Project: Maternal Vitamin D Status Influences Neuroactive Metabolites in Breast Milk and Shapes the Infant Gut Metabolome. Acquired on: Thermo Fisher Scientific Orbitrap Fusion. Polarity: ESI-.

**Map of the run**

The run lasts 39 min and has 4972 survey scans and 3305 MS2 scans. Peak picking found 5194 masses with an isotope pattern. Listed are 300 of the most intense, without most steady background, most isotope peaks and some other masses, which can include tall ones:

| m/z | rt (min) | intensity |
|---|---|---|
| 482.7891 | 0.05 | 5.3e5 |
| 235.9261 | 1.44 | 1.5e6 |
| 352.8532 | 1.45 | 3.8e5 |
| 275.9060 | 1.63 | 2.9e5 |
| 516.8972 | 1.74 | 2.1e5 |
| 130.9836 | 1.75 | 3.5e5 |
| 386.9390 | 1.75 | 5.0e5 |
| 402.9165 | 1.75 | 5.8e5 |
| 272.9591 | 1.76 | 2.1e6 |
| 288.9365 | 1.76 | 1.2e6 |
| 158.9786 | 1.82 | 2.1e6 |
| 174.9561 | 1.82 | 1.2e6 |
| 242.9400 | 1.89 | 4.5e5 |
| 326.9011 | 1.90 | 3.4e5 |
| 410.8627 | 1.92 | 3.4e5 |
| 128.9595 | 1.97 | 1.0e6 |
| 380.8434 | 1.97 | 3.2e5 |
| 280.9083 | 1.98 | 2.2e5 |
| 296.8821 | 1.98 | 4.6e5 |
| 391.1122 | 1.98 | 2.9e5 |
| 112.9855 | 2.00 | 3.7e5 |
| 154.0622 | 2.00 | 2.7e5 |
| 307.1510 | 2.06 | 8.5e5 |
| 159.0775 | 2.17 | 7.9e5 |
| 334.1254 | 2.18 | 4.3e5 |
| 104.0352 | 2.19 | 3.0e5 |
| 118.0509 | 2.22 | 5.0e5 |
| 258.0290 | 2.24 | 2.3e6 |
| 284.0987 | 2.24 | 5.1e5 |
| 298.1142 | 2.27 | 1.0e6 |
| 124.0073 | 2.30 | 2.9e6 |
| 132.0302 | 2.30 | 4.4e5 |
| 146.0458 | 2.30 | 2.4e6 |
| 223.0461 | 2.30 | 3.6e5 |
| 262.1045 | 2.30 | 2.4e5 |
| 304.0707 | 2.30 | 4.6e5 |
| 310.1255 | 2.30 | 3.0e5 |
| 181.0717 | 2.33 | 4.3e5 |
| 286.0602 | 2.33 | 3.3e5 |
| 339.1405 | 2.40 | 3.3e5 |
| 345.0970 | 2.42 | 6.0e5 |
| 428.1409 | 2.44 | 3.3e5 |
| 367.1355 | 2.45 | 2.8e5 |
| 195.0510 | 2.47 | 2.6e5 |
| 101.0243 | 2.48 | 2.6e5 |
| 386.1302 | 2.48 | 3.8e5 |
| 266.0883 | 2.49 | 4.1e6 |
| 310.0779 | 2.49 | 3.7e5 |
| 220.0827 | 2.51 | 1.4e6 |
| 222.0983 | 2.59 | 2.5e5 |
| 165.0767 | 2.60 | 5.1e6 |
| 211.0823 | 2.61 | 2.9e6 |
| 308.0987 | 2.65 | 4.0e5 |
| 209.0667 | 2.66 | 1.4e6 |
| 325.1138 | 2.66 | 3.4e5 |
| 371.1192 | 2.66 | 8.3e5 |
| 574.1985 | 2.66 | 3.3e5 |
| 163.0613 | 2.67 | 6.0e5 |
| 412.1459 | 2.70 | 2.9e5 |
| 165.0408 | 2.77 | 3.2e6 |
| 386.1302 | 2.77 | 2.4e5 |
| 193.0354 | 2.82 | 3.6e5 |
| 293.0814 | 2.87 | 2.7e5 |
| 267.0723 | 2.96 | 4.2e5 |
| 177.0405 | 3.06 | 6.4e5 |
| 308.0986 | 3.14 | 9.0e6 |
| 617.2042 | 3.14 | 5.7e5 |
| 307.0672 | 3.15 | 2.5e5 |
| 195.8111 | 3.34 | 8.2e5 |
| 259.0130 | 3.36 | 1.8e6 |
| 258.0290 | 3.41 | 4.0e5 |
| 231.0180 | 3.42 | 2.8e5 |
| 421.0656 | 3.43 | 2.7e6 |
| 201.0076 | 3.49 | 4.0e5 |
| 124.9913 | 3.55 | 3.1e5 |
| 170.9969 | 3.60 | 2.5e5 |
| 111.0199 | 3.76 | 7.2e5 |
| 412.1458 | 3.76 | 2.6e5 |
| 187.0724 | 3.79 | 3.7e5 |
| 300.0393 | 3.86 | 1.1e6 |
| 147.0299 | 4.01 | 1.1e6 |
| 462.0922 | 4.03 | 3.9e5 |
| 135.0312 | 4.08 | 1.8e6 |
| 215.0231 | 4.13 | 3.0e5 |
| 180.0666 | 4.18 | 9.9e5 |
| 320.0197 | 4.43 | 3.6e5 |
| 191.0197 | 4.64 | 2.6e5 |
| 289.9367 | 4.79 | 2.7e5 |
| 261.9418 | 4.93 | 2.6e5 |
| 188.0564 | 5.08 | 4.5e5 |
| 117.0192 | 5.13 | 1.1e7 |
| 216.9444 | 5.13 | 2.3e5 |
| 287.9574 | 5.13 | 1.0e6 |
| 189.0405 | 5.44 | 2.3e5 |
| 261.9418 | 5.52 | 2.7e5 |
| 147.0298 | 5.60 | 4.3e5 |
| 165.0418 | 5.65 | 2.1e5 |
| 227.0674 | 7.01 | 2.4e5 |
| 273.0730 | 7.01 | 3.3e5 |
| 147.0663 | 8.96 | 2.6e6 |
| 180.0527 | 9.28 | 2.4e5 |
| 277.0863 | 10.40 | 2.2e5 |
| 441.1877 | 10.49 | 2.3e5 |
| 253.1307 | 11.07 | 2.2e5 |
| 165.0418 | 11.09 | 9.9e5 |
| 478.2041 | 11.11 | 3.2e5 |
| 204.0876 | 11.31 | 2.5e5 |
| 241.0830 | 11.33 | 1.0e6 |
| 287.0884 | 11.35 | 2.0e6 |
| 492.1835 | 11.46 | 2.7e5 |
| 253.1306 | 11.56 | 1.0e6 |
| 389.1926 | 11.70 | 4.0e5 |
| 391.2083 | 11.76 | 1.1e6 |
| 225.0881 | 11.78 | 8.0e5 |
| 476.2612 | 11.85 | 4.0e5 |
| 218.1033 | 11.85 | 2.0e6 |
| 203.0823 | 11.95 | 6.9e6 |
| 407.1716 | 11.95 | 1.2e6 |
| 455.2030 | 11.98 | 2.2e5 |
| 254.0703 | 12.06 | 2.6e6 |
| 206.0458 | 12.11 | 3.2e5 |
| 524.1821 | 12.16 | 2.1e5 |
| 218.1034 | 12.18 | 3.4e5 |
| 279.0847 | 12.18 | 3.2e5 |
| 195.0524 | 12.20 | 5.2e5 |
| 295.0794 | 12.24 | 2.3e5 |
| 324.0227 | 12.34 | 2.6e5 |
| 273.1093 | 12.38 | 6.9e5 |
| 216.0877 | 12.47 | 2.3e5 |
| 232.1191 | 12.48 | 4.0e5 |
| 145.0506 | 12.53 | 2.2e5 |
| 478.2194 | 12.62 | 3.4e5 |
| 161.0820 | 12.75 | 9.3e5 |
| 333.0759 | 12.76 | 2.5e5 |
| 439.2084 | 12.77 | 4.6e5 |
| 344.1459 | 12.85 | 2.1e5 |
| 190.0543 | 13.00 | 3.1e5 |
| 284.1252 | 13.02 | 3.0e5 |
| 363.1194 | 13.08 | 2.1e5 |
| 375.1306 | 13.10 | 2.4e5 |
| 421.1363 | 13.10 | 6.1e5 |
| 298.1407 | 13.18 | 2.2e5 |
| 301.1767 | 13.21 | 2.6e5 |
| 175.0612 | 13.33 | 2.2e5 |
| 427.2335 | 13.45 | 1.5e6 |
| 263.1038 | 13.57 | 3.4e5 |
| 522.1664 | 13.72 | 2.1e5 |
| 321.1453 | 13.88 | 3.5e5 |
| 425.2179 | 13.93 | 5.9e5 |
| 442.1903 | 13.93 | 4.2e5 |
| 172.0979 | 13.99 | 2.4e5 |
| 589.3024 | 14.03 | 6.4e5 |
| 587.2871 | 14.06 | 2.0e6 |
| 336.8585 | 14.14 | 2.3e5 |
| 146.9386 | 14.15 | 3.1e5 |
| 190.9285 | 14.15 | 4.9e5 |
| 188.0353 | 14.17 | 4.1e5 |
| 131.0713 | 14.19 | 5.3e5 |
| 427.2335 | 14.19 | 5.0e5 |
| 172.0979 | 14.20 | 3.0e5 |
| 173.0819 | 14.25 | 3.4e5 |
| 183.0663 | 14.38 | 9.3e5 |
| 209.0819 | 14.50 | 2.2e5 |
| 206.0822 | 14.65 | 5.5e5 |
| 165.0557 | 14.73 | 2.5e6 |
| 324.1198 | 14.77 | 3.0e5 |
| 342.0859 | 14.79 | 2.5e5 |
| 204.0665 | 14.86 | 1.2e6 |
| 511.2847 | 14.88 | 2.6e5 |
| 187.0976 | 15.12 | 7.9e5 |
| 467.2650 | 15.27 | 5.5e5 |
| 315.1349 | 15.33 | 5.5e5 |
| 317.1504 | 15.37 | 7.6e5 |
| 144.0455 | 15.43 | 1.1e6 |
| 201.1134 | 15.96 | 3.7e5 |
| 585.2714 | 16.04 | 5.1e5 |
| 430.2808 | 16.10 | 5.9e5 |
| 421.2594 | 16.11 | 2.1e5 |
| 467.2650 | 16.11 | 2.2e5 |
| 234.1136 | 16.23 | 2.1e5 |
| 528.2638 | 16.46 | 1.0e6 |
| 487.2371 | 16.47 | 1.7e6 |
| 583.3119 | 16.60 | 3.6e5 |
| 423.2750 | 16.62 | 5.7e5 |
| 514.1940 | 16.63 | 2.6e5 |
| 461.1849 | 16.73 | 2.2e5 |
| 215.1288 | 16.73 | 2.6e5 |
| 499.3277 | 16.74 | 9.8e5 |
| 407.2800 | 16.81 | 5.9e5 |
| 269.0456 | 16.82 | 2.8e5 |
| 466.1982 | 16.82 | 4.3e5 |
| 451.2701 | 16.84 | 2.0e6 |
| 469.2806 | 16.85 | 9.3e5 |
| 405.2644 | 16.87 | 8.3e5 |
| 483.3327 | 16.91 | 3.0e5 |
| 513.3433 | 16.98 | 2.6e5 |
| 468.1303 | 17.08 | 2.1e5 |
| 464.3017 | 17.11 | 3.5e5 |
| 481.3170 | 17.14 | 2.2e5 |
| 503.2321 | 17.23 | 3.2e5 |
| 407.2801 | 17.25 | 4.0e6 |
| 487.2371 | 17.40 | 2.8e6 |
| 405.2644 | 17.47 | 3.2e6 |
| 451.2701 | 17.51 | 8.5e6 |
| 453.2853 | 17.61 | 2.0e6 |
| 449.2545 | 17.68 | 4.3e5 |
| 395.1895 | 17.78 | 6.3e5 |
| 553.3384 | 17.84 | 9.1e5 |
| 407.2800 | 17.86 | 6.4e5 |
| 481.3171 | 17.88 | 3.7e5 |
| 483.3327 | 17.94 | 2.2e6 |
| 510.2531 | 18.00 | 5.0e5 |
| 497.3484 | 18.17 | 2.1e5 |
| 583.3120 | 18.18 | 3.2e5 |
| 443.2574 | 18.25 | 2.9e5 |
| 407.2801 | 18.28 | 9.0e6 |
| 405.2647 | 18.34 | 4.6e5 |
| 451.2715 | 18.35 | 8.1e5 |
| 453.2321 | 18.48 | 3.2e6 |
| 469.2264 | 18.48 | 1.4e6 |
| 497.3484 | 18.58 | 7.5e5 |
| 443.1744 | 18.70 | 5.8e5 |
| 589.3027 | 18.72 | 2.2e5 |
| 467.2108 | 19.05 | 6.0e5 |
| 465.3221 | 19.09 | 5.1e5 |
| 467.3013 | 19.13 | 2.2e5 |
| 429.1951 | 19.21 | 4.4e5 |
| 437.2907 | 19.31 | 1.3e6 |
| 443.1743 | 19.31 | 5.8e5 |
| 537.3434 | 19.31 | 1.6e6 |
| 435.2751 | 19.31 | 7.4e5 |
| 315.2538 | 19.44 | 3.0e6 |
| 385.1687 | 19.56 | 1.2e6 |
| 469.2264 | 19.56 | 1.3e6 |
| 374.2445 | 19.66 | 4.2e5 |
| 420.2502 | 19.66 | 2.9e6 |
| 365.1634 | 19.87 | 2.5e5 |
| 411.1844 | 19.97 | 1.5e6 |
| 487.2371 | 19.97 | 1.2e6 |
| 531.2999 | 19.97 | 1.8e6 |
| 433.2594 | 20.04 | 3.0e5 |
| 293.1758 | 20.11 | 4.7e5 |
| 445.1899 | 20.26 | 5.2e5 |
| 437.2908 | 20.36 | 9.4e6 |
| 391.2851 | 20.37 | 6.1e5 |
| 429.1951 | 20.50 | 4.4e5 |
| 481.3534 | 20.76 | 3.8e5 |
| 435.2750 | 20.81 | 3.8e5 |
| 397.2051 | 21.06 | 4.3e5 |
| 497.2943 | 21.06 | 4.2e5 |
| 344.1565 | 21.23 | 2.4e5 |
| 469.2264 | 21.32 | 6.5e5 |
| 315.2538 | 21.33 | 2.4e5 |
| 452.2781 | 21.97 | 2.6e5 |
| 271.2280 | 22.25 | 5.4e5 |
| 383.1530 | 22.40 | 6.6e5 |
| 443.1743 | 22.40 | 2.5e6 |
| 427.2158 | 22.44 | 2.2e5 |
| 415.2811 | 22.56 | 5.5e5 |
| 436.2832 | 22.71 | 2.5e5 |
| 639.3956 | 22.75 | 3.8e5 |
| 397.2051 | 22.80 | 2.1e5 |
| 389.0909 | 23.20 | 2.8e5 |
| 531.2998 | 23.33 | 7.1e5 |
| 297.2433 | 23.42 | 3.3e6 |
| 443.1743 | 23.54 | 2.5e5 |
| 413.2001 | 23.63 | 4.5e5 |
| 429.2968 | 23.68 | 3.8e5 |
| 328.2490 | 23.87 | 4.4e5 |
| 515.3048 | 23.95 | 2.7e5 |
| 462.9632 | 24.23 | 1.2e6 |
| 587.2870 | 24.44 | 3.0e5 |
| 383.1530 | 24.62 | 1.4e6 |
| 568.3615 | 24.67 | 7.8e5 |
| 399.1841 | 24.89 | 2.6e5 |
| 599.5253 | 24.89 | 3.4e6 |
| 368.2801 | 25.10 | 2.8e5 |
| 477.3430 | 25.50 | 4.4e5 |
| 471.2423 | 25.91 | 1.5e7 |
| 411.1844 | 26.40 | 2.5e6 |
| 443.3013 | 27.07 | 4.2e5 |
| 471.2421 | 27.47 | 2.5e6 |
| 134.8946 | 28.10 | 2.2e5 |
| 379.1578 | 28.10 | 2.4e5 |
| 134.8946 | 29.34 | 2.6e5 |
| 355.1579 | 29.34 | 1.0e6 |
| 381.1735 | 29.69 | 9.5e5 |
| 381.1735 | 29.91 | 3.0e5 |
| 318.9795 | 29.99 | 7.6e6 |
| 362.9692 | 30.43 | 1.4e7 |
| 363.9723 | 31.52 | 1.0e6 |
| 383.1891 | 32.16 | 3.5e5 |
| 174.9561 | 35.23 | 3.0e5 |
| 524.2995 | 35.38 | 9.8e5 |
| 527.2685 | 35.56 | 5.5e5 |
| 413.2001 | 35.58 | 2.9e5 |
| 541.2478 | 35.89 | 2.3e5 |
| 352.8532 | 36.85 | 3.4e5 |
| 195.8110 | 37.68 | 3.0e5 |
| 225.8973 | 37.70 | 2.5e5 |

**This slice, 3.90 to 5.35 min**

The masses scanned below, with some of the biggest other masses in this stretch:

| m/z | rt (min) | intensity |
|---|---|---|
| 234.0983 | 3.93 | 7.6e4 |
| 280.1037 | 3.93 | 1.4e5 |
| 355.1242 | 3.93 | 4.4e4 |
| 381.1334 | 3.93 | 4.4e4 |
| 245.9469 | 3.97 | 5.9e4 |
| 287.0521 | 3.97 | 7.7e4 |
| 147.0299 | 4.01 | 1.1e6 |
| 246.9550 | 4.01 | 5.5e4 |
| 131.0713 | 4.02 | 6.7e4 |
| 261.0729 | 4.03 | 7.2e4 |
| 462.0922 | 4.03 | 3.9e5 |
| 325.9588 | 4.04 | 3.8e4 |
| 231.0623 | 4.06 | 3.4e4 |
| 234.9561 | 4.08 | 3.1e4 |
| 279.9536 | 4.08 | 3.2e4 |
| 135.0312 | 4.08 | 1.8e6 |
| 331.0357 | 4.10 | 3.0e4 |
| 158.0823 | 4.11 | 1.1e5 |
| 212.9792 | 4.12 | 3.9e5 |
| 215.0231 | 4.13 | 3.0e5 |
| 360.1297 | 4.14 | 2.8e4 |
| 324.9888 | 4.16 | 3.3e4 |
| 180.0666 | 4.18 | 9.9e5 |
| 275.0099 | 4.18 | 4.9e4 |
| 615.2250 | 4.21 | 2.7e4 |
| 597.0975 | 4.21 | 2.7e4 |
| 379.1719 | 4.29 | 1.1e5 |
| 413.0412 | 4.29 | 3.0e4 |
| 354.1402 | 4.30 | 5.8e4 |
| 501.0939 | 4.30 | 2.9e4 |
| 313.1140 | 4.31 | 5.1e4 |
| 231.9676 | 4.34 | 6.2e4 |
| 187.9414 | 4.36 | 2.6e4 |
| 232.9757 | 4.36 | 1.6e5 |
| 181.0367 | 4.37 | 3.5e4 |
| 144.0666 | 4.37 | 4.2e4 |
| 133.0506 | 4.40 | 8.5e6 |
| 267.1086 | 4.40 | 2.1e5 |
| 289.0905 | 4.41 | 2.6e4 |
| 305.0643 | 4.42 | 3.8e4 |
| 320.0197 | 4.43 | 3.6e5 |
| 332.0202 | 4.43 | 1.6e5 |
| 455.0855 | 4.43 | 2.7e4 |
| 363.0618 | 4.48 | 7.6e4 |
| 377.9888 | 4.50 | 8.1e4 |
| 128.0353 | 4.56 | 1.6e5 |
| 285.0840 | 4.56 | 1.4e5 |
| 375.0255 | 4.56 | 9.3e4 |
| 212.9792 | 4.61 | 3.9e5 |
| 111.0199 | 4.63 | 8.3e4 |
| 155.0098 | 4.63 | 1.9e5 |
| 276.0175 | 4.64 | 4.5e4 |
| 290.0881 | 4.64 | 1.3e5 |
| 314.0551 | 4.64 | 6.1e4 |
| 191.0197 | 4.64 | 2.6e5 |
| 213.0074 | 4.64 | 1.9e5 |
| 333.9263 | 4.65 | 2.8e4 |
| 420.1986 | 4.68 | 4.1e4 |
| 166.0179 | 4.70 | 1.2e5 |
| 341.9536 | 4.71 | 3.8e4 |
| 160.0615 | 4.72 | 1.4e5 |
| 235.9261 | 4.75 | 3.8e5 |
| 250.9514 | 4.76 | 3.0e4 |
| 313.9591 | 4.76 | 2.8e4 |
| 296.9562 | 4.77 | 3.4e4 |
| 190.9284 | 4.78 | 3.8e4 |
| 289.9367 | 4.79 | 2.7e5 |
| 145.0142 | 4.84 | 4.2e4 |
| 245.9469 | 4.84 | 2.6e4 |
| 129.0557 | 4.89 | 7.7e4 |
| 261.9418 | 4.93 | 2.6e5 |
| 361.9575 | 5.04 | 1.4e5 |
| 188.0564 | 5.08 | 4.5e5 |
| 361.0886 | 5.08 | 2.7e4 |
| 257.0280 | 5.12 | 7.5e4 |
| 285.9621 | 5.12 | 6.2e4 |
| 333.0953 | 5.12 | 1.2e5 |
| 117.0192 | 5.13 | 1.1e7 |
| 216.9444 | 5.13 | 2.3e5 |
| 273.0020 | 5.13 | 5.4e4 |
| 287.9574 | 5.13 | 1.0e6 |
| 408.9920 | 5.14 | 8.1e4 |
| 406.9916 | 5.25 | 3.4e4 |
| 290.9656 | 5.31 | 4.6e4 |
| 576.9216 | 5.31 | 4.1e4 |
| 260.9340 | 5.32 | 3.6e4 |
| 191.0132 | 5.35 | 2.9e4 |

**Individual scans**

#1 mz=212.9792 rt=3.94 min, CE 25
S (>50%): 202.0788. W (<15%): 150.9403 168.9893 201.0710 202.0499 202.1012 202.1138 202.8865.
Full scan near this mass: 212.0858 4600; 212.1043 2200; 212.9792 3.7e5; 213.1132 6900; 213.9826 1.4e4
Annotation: Ion formula C4F7O2-; adduct and structure open. Much of the strong signal is not assigned to this ion.

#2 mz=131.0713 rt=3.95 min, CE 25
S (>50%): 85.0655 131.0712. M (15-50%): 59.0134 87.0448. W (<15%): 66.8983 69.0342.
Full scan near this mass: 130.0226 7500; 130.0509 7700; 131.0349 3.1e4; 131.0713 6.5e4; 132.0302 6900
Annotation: Ion formula C6H11O3-; adduct and structure open. (p = 1.00).
Peaks:
- 59.0134 C2H3O2-
- 69.0342 C4H5O-
- 85.0655 C5H9O-
- 87.0448 C4H7O2-
- 131.0712 C6H11O3- precursor

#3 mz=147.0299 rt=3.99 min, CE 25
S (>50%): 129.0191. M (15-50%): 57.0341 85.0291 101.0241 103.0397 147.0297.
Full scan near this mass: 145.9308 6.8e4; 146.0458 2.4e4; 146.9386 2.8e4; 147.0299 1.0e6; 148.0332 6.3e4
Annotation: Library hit: 2-Hydroxyglutaric acid; C5H8O5; [M-H]-; O=C(O)CCC(O)C(=O)O. Alternative with the same formula: 3-Hydroxyglutaric acid (O=C(O)CC(O)CC(=O)O).
Peaks:
- 57.0341 C3H5O-
- 85.0291 C4H5O2-
- 101.0241 C4H5O3-
- 103.0397 C4H7O3-
- 129.0191 C5H5O4-
- 147.0297 C5H7O5- precursor

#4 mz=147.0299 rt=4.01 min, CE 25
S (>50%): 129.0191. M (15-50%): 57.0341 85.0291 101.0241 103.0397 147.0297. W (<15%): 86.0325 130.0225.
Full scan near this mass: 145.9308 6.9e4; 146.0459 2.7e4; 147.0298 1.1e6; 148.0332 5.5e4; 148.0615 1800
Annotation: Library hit: 2-Hydroxyglutaric acid; C5H8O5; [M-H]-; O=C(O)CCC(O)C(=O)O. Ambiguous: 3-Hydroxyglutaric acid (O=C(O)CC(O)CC(=O)O) fits too.
Peaks:
- 57.0341 C3H5O-
- 85.0291 C4H5O2-
- 101.0241 C4H5O3-
- 103.0397 C4H7O3-
- 129.0191 C5H5O4-
- 147.0297 C5H7O5- precursor

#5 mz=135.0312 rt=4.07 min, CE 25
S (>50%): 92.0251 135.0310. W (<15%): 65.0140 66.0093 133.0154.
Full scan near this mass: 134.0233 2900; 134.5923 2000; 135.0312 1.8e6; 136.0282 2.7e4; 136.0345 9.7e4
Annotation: Ion formula C5H3N4O-; adduct and structure open. This scan alone may not settle the call. (p = 0.98).
Peaks:
- 65.0140 C3HN2-
- 92.0251 C4H2N3-
- 135.0310 C5H3N4O- precursor

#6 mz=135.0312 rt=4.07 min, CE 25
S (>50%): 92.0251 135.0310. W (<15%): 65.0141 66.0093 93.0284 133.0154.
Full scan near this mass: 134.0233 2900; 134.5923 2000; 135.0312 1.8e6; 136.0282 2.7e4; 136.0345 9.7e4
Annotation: Ion formula C5H3N4O-; adduct and structure open. (p = 1.00).
Peaks:
- 65.0141 C3HN2-
- 92.0251 C4H2N3-
- 135.0310 C5H3N4O- precursor

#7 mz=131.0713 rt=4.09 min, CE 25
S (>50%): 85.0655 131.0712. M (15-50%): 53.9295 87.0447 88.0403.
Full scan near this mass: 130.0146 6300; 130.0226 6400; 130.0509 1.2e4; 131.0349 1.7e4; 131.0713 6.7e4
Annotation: Ion formula C6H11O3-; adduct and structure open. (p = 1.00).
Peaks:
- 85.0655 C5H9O-
- 87.0447 C4H7O2-
- 131.0712 C6H11O3- precursor

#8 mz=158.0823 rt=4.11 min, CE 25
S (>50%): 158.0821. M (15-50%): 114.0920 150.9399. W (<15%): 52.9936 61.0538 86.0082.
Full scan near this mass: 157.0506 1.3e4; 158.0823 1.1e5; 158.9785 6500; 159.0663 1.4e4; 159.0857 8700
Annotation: Likely formula C7H13NO3 ([M-H]-, ion C7H12NO3-).

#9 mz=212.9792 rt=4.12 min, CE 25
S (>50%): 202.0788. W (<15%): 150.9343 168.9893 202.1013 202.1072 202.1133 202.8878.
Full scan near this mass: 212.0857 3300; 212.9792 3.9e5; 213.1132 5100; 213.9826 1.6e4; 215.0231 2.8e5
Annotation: Ion formula C4F7O2-; adduct and structure open. Much of the strong signal is not assigned to this ion.

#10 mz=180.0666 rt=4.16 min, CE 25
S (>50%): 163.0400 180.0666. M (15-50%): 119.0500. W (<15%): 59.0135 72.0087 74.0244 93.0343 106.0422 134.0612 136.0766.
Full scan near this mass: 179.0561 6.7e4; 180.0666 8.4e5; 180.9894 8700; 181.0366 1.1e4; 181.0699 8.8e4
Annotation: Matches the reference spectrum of Tyrosine. Formula C9H11NO3, ion [M-H]-, structure NC(Cc1ccc(O)cc1)C(=O)O. The spectrum does not separate it from 3-Hydroxyphenylalanine (NC(Cc1cccc(O)c1)C(=O)O).
Peaks:
- 59.0135 C2H3O2-
- 72.0087 C2H2NO2-
- 74.0244 C2H4NO2-
- 93.0343 C6H5O-
- 119.0500 C8H7O-
- 134.0612 C8H8NO-
- 136.0766 C8H10NO-
- 163.0400 C9H7O3-
- 180.0666 C9H10NO3- precursor

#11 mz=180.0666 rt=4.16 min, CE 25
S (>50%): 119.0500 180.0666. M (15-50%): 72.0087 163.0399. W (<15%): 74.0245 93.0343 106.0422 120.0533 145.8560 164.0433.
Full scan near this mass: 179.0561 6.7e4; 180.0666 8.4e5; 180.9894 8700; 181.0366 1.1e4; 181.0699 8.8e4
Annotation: Putatively Tyrosine (C9H11NO3, [M-H]-): O=C(O)C(N)Cc1ccc(O)cc1.
Peaks:
- 72.0087 C2H2NO2-
- 74.0245 C2H4NO2- glycinate
- 93.0343 C6H5O- from *c1ccc(O)cc1
- 119.0500 C8H7O-
- 163.0399 C9H7O3-
- 180.0666 C9H10NO3- precursor

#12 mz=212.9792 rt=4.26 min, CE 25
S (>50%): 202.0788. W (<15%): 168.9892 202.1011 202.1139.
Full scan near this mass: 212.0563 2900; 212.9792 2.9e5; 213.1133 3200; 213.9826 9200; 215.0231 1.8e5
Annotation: Ion formula C4F7O2-; adduct and structure open. Much of the strong signal is not assigned to this ion.

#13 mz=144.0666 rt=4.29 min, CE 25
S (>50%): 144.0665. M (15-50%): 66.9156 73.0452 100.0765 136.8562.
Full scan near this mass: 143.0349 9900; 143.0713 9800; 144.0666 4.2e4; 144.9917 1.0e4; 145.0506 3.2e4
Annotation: Likely formula C6H11NO3 ([M-H]-, ion C6H10NO3-).

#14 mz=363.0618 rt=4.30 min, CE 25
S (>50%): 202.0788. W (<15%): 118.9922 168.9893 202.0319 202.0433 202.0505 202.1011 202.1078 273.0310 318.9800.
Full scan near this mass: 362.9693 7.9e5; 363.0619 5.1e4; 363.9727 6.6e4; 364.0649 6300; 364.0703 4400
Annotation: Formula candidates: C17H13F2N2O3S- 0.13. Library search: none. The spectrum may be mixed.

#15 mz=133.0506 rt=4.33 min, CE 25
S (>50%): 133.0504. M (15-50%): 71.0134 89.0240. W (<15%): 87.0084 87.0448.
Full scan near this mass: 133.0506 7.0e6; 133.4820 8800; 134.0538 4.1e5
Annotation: Ion formula C5H9O4-; adduct and structure open. (p = 0.96).
Peaks:
- 71.0134 C3H3O2-
- 87.0448 C4H7O2-
- 89.0240 C3H5O3-
- 133.0504 C5H9O4- precursor

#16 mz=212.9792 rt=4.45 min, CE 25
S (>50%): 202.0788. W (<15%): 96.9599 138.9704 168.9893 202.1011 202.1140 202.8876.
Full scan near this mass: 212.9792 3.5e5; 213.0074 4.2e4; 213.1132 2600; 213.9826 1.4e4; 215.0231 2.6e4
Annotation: Ion formula C4F7O2-; adduct and structure open. Much of the strong signal is not assigned to this ion.

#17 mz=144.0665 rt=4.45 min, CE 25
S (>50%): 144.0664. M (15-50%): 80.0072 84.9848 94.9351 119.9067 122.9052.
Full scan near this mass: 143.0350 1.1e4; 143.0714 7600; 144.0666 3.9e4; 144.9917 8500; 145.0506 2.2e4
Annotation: Tentative composition C6H10NO3-.

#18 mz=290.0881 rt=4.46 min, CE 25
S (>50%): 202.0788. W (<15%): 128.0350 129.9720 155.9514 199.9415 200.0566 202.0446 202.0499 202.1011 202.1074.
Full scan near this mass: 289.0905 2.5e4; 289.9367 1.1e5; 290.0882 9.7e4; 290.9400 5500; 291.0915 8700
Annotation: Tentative composition C11H16NO8-. This spectrum alone may not be enough to confirm it. Much of the strong signal is not assigned to this ion. The spectrum may be mixed.

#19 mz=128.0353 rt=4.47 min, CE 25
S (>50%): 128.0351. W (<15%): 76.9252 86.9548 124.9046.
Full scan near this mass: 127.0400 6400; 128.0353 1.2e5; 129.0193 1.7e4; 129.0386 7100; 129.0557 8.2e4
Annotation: Tentative composition C5H6NO3-.

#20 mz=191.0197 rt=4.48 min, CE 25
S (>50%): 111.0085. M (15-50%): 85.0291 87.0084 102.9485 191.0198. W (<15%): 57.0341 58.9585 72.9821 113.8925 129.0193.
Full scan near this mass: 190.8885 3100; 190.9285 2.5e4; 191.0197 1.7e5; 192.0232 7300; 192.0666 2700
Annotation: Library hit: Citric acid; C6H8O7; [M-H]-; O=C(O)CC(O)(CC(=O)O)C(=O)O.
Peaks:
- 57.0341 C3H5O-
- 85.0291 C4H5O2-
- 87.0084 C3H3O3-
- 111.0085 C5H3O3-
- 129.0193 C5H5O4-
- 191.0198 C6H7O7- precursor

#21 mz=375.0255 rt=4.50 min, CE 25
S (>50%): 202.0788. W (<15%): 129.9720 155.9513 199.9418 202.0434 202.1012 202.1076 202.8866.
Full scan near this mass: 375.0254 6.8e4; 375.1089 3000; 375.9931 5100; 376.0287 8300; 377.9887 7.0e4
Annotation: Probably not a sample metabolite as such: copper adduct ion, CuC13H16N2O7-. (p = 0.50)

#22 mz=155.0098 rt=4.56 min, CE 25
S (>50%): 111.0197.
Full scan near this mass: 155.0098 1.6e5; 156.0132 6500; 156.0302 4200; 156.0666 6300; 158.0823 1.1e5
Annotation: Likely formula C5H4N2O4 ([M-H]-, ion C5H3N2O4-). (p = 0.98).
Peaks:
- 111.0197 C4H3N2O2-
Candidates for C5H4N2O4 [M-H]-, with the chance of each:
- Orotic acid, O=C(O)c1cc(O)nc(O)n1 (36%)
- 2,4-dihydroxypyrimidine-5-carboxylic acid, O=C(O)c1c[nH]c(=O)[nH]c1=O (4%)
- none of these (60%)

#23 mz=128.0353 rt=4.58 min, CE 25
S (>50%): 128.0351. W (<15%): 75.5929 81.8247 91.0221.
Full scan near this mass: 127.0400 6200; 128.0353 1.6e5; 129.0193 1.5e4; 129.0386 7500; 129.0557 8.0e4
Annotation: Tentative composition C5H6NO3-. This scan alone may not settle the call.

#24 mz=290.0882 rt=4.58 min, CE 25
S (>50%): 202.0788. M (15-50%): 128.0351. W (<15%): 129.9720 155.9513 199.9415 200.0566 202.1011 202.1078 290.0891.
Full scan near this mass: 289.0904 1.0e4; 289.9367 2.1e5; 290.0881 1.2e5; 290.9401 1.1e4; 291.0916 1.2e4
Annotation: Tentative composition C11H16NO8-. This spectrum alone may not be enough to confirm it. Much of the strong signal is not assigned to this ion. The spectrum may be mixed.

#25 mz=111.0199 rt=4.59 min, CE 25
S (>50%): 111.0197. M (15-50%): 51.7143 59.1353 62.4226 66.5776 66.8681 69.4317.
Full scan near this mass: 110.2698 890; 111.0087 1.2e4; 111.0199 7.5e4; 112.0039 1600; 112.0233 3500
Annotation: Comes out with scan 22, which has this ion among its fragments, so it may be a piece formed before the scan. Going by this scan only: Ion formula C4H3N2O2-; adduct and structure open. Possibly formed in the source. Much of the strong signal is not assigned to this ion.

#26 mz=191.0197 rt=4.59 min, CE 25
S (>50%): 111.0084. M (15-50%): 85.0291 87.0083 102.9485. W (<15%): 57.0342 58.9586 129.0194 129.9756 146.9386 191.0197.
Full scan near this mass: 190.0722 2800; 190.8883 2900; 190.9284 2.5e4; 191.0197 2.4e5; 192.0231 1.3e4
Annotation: [M-H]-, C6H8O7, O=C(O)CC(O)(CC(=O)O)C(=O)O, Citric acid [level 2].
Peaks:
- 57.0342 C3H5O-
- 85.0291 C4H5O2-
- 87.0083 C3H3O3-
- 111.0084 C5H3O3-
- 129.0194 C5H5O4-
- 191.0197 C6H7O7- precursor

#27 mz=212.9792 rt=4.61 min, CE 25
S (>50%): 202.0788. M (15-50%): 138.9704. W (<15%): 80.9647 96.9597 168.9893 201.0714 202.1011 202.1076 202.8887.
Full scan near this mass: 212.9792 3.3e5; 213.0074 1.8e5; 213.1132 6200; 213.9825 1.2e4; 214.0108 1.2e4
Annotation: Ion formula C4F7O2-; adduct and structure open. Much of the strong signal is not assigned to this ion.

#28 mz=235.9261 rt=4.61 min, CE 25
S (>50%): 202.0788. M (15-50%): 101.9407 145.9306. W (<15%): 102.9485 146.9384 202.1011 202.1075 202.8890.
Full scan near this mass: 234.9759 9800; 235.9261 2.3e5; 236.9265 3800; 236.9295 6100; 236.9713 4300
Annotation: Reads as inorganic or metal-containing ion. (p = 0.80)

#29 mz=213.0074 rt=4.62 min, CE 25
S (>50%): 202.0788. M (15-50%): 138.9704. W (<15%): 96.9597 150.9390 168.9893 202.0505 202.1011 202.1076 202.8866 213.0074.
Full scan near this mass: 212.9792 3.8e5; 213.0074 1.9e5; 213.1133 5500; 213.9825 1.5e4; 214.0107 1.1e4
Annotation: Tentative composition C5H9O7S-. Much of the strong signal is not assigned to this ion. The spectrum may be mixed.

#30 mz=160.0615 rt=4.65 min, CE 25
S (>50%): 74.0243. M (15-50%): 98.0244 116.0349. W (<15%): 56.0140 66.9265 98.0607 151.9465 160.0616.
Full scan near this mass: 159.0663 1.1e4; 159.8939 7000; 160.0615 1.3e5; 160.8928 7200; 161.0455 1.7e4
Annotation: Likely N-acetyl-threonine, CC(=O)NC(C(=O)O)C(C)O (C6H11NO4, [M-H]-). (p = 0.73).
Peaks:
- 56.0140 C2H2NO-
- 74.0243 C2H4NO2- glycinate
- 98.0244 C4H4NO2-
- 98.0607 C5H8NO-
- 116.0349 C4H6NO3-
- 160.0616 C6H10NO4- precursor
Candidates for C6H11NO4 [M-H]-, with the chance of each:
- N-acetyl-threonine, CC(=O)NC(C(=O)O)C(C)O (73%)
- none of these (27%)

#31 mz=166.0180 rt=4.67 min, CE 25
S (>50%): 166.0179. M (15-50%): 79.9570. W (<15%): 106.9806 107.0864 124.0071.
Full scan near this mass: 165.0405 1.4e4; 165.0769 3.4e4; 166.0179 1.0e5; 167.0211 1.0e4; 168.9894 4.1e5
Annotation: Likely N-Acetyltaurine, CC(=O)NCCS(=O)(=O)O (C4H9NO4S, [M-H]-). (p = 0.77).
Peaks:
- 106.9806 C2H3O3S-
- 124.0071 C2H6NO3S- taurine
- 166.0179 C4H8NO4S- precursor
Candidates for C4H9NO4S [M-H]-, with the chance of each:
- N-Acetyltaurine, CC(=O)NCCS(=O)(=O)O (77%)
- none of these (23%)

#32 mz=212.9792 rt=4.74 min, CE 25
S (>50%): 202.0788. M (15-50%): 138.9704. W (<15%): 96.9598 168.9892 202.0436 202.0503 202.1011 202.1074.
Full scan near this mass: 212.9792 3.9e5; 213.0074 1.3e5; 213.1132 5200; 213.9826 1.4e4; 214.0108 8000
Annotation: Ion formula C4F7O2-; adduct and structure open. Much of the strong signal is not assigned to this ion.

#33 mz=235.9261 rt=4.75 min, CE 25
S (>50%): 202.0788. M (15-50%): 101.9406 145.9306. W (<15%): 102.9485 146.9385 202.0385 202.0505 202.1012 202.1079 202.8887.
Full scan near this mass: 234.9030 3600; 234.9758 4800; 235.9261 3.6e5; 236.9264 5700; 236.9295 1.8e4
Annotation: Reads as inorganic or metal-containing ion. (p = 0.80)

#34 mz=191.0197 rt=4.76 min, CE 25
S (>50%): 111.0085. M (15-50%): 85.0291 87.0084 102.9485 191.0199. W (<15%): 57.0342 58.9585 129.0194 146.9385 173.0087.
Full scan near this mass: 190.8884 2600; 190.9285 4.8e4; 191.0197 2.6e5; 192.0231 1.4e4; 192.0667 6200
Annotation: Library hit: Citric acid; C6H8O7; [M-H]-; O=C(O)CC(O)(CC(=O)O)C(=O)O.
Peaks:
- 57.0342 C3H5O-
- 85.0291 C4H5O2-
- 87.0084 C3H3O3-
- 111.0085 C5H3O3-
- 129.0194 C5H5O4-
- 173.0087 C6H5O6-
- 191.0199 C6H7O7- precursor

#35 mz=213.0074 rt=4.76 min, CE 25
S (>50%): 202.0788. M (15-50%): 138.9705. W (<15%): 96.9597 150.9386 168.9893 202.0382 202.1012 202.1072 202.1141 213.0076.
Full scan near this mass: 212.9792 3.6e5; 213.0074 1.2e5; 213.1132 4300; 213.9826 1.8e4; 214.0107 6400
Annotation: Tentative composition C5H9O7S-. Much of the strong signal is not assigned to this ion. The spectrum may be mixed.

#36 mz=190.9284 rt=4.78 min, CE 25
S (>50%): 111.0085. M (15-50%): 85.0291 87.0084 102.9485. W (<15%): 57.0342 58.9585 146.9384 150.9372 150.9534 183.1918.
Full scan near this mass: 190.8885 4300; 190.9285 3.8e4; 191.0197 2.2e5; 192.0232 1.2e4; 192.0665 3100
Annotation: Reads as inorganic or metal-containing ion. (p = 0.80) The spectrum may be mixed.

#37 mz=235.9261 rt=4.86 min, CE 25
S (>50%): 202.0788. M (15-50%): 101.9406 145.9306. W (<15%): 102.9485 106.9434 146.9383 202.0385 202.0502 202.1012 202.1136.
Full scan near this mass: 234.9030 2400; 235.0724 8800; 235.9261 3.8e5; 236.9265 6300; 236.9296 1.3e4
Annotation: Reads as inorganic or metal-containing ion. (p = 0.80)

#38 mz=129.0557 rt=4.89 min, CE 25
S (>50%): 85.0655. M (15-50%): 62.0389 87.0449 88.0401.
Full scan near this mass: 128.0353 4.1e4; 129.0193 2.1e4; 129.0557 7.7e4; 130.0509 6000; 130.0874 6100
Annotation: Likely formula C6H10O3 ([M-H]-, ion C6H9O3-). (p = 0.95).
Peaks:
- 85.0655 C5H9O-
- 87.0449 C4H7O2-

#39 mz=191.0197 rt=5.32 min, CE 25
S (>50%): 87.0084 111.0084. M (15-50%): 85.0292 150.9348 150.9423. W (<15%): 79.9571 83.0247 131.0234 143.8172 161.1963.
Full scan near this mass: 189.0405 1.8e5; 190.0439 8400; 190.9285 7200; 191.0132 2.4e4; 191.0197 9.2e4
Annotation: [M-H]- of C6H8O7; a weak lead is Citric acid, O=C(O)CC(O)(CC(=O)O)C(=O)O or something close to it. (p = 0.68). Likely class: Carboxylic acids and derivatives.
Peaks:
- 85.0292 C4H5O2-
- 87.0084 C3H3O3-
- 111.0084 C5H3O3-
Candidates for C6H8O7 [M-H]-, with the chance of each:
- Citric acid, O=C(O)CC(O)(CC(=O)O)C(=O)O (39%)
- 2-(dioxiran-3-ylmethyl)-2-hydroxybutanedioic acid, O=C(O)CC(O)(CC1OO1)C(=O)O (6%)
- none of these (55%)

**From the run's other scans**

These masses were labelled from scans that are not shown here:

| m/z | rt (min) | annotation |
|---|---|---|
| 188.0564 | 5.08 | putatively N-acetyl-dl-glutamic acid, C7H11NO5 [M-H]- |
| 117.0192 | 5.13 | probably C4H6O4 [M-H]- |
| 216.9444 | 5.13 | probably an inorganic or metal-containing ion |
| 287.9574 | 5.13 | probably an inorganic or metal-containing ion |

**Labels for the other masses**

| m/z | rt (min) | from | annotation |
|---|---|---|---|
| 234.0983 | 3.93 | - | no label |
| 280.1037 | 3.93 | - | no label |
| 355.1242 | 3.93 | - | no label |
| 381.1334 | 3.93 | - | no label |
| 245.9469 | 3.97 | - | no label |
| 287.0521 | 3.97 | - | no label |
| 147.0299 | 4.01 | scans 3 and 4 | putatively 2-Hydroxyglutaric acid or an isomer, C5H8O5 [M-H]- |
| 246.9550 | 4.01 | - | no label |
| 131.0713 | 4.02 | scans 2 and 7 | C6H11O3- |
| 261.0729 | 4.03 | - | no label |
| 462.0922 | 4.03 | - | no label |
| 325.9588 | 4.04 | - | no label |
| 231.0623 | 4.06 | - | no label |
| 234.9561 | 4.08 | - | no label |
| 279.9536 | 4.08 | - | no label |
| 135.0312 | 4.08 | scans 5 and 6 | probably C5H3N4O- |
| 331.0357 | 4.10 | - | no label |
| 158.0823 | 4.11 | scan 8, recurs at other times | probably C7H13NO3 [M-H]- (perhaps background, or a peak's tail) |
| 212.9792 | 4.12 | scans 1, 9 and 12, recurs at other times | probably C4F7O2- (the spectrum may be mixed) (perhaps background, or a peak's tail) |
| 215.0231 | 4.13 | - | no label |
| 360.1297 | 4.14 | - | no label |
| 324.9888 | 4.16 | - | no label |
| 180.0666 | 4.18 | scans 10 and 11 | putatively Tyrosine or an isomer, C9H11NO3 [M-H]- |
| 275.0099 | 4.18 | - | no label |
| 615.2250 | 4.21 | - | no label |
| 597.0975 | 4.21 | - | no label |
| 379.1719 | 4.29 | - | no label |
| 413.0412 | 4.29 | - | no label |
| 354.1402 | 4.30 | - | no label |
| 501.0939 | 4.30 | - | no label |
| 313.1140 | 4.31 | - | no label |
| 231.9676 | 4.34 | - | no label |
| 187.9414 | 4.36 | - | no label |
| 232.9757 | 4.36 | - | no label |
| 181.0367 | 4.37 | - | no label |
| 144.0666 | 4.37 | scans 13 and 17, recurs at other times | probably C6H11NO3 [M-H]- (perhaps background, or a peak's tail) |
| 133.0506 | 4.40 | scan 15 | C5H9O4-, which with 267.1086 and 289.0905 fits [M-H]- of C5H10O4 |
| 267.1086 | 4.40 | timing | probably [2M-H]- of the molecule that gives 133.0506 (C5H10O4) |
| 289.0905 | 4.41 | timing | probably [2M+Na-2H]- of the molecule that gives 133.0506 (C5H10O4) |
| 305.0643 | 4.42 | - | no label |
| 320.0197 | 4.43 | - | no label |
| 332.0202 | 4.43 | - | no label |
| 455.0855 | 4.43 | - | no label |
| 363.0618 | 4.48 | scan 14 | no label |
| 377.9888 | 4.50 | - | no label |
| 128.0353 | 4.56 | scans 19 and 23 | tentatively C5H6NO3- |
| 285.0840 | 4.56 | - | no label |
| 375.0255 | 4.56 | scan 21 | probably a copper adduct ion |
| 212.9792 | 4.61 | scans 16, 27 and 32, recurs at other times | probably C4F7O2- (the spectrum may be mixed) (perhaps background, or a peak's tail) |
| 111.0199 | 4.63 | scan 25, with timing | C4H3N2O2-, probably an in-source fragment of the molecule that gives 155.0098 (C5H4N2O4) |
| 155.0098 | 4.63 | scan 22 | probably C5H4N2O4 [M-H]- |
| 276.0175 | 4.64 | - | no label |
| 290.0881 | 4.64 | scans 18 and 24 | tentatively C11H16NO8- (the spectrum may be mixed) |
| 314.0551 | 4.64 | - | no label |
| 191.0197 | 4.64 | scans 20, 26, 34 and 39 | putatively Citric acid, C6H8O7 [M-H]- |
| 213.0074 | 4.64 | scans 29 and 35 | tentatively C5H9O7S- (the spectrum may be mixed) |
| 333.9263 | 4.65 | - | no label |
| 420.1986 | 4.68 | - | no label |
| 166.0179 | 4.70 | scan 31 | likely N-Acetyltaurine, C4H9NO4S [M-H]- |
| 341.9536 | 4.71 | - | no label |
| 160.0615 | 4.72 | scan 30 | likely N-acetyl-threonine, C6H11NO4 [M-H]- |
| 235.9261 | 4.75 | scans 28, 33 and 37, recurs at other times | probably an inorganic or metal-containing ion (perhaps background, or a peak's tail) |
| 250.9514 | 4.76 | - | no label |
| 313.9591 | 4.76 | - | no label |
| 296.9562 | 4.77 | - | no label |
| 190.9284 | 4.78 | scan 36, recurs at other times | probably an inorganic or metal-containing ion (perhaps background, or a peak's tail) |
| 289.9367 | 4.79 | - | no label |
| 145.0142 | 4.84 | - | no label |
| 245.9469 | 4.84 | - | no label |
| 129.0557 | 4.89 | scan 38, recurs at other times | probably C6H10O3 [M-H]- (perhaps background, or a peak's tail) |
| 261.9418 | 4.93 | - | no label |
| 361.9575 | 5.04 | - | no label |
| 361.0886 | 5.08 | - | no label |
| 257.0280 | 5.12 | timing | probably [2M+Na-2H]- of the molecule that gives 117.0192 (C4H6O4) |
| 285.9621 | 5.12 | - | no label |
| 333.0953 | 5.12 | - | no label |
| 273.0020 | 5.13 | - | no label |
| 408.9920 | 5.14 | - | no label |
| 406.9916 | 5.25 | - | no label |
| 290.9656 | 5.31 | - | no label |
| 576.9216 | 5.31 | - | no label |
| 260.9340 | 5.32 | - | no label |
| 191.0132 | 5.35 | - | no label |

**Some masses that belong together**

- At 4.40 min, 3 masses probably come from one molecule, C5H10O4: 133.0506 [M-H]-, 267.1086 [2M-H]- and 289.0905 [2M+Na-2H]-.
- At 4.63 min, 2 masses probably come from one molecule, C5H4N2O4: 155.0098 [M-H]- and 111.0199 fragment.
- At 5.13 min, 2 masses probably come from one molecule, C4H6O4: 117.0192 [M-H]- and 257.0280 [2M+Na-2H]-.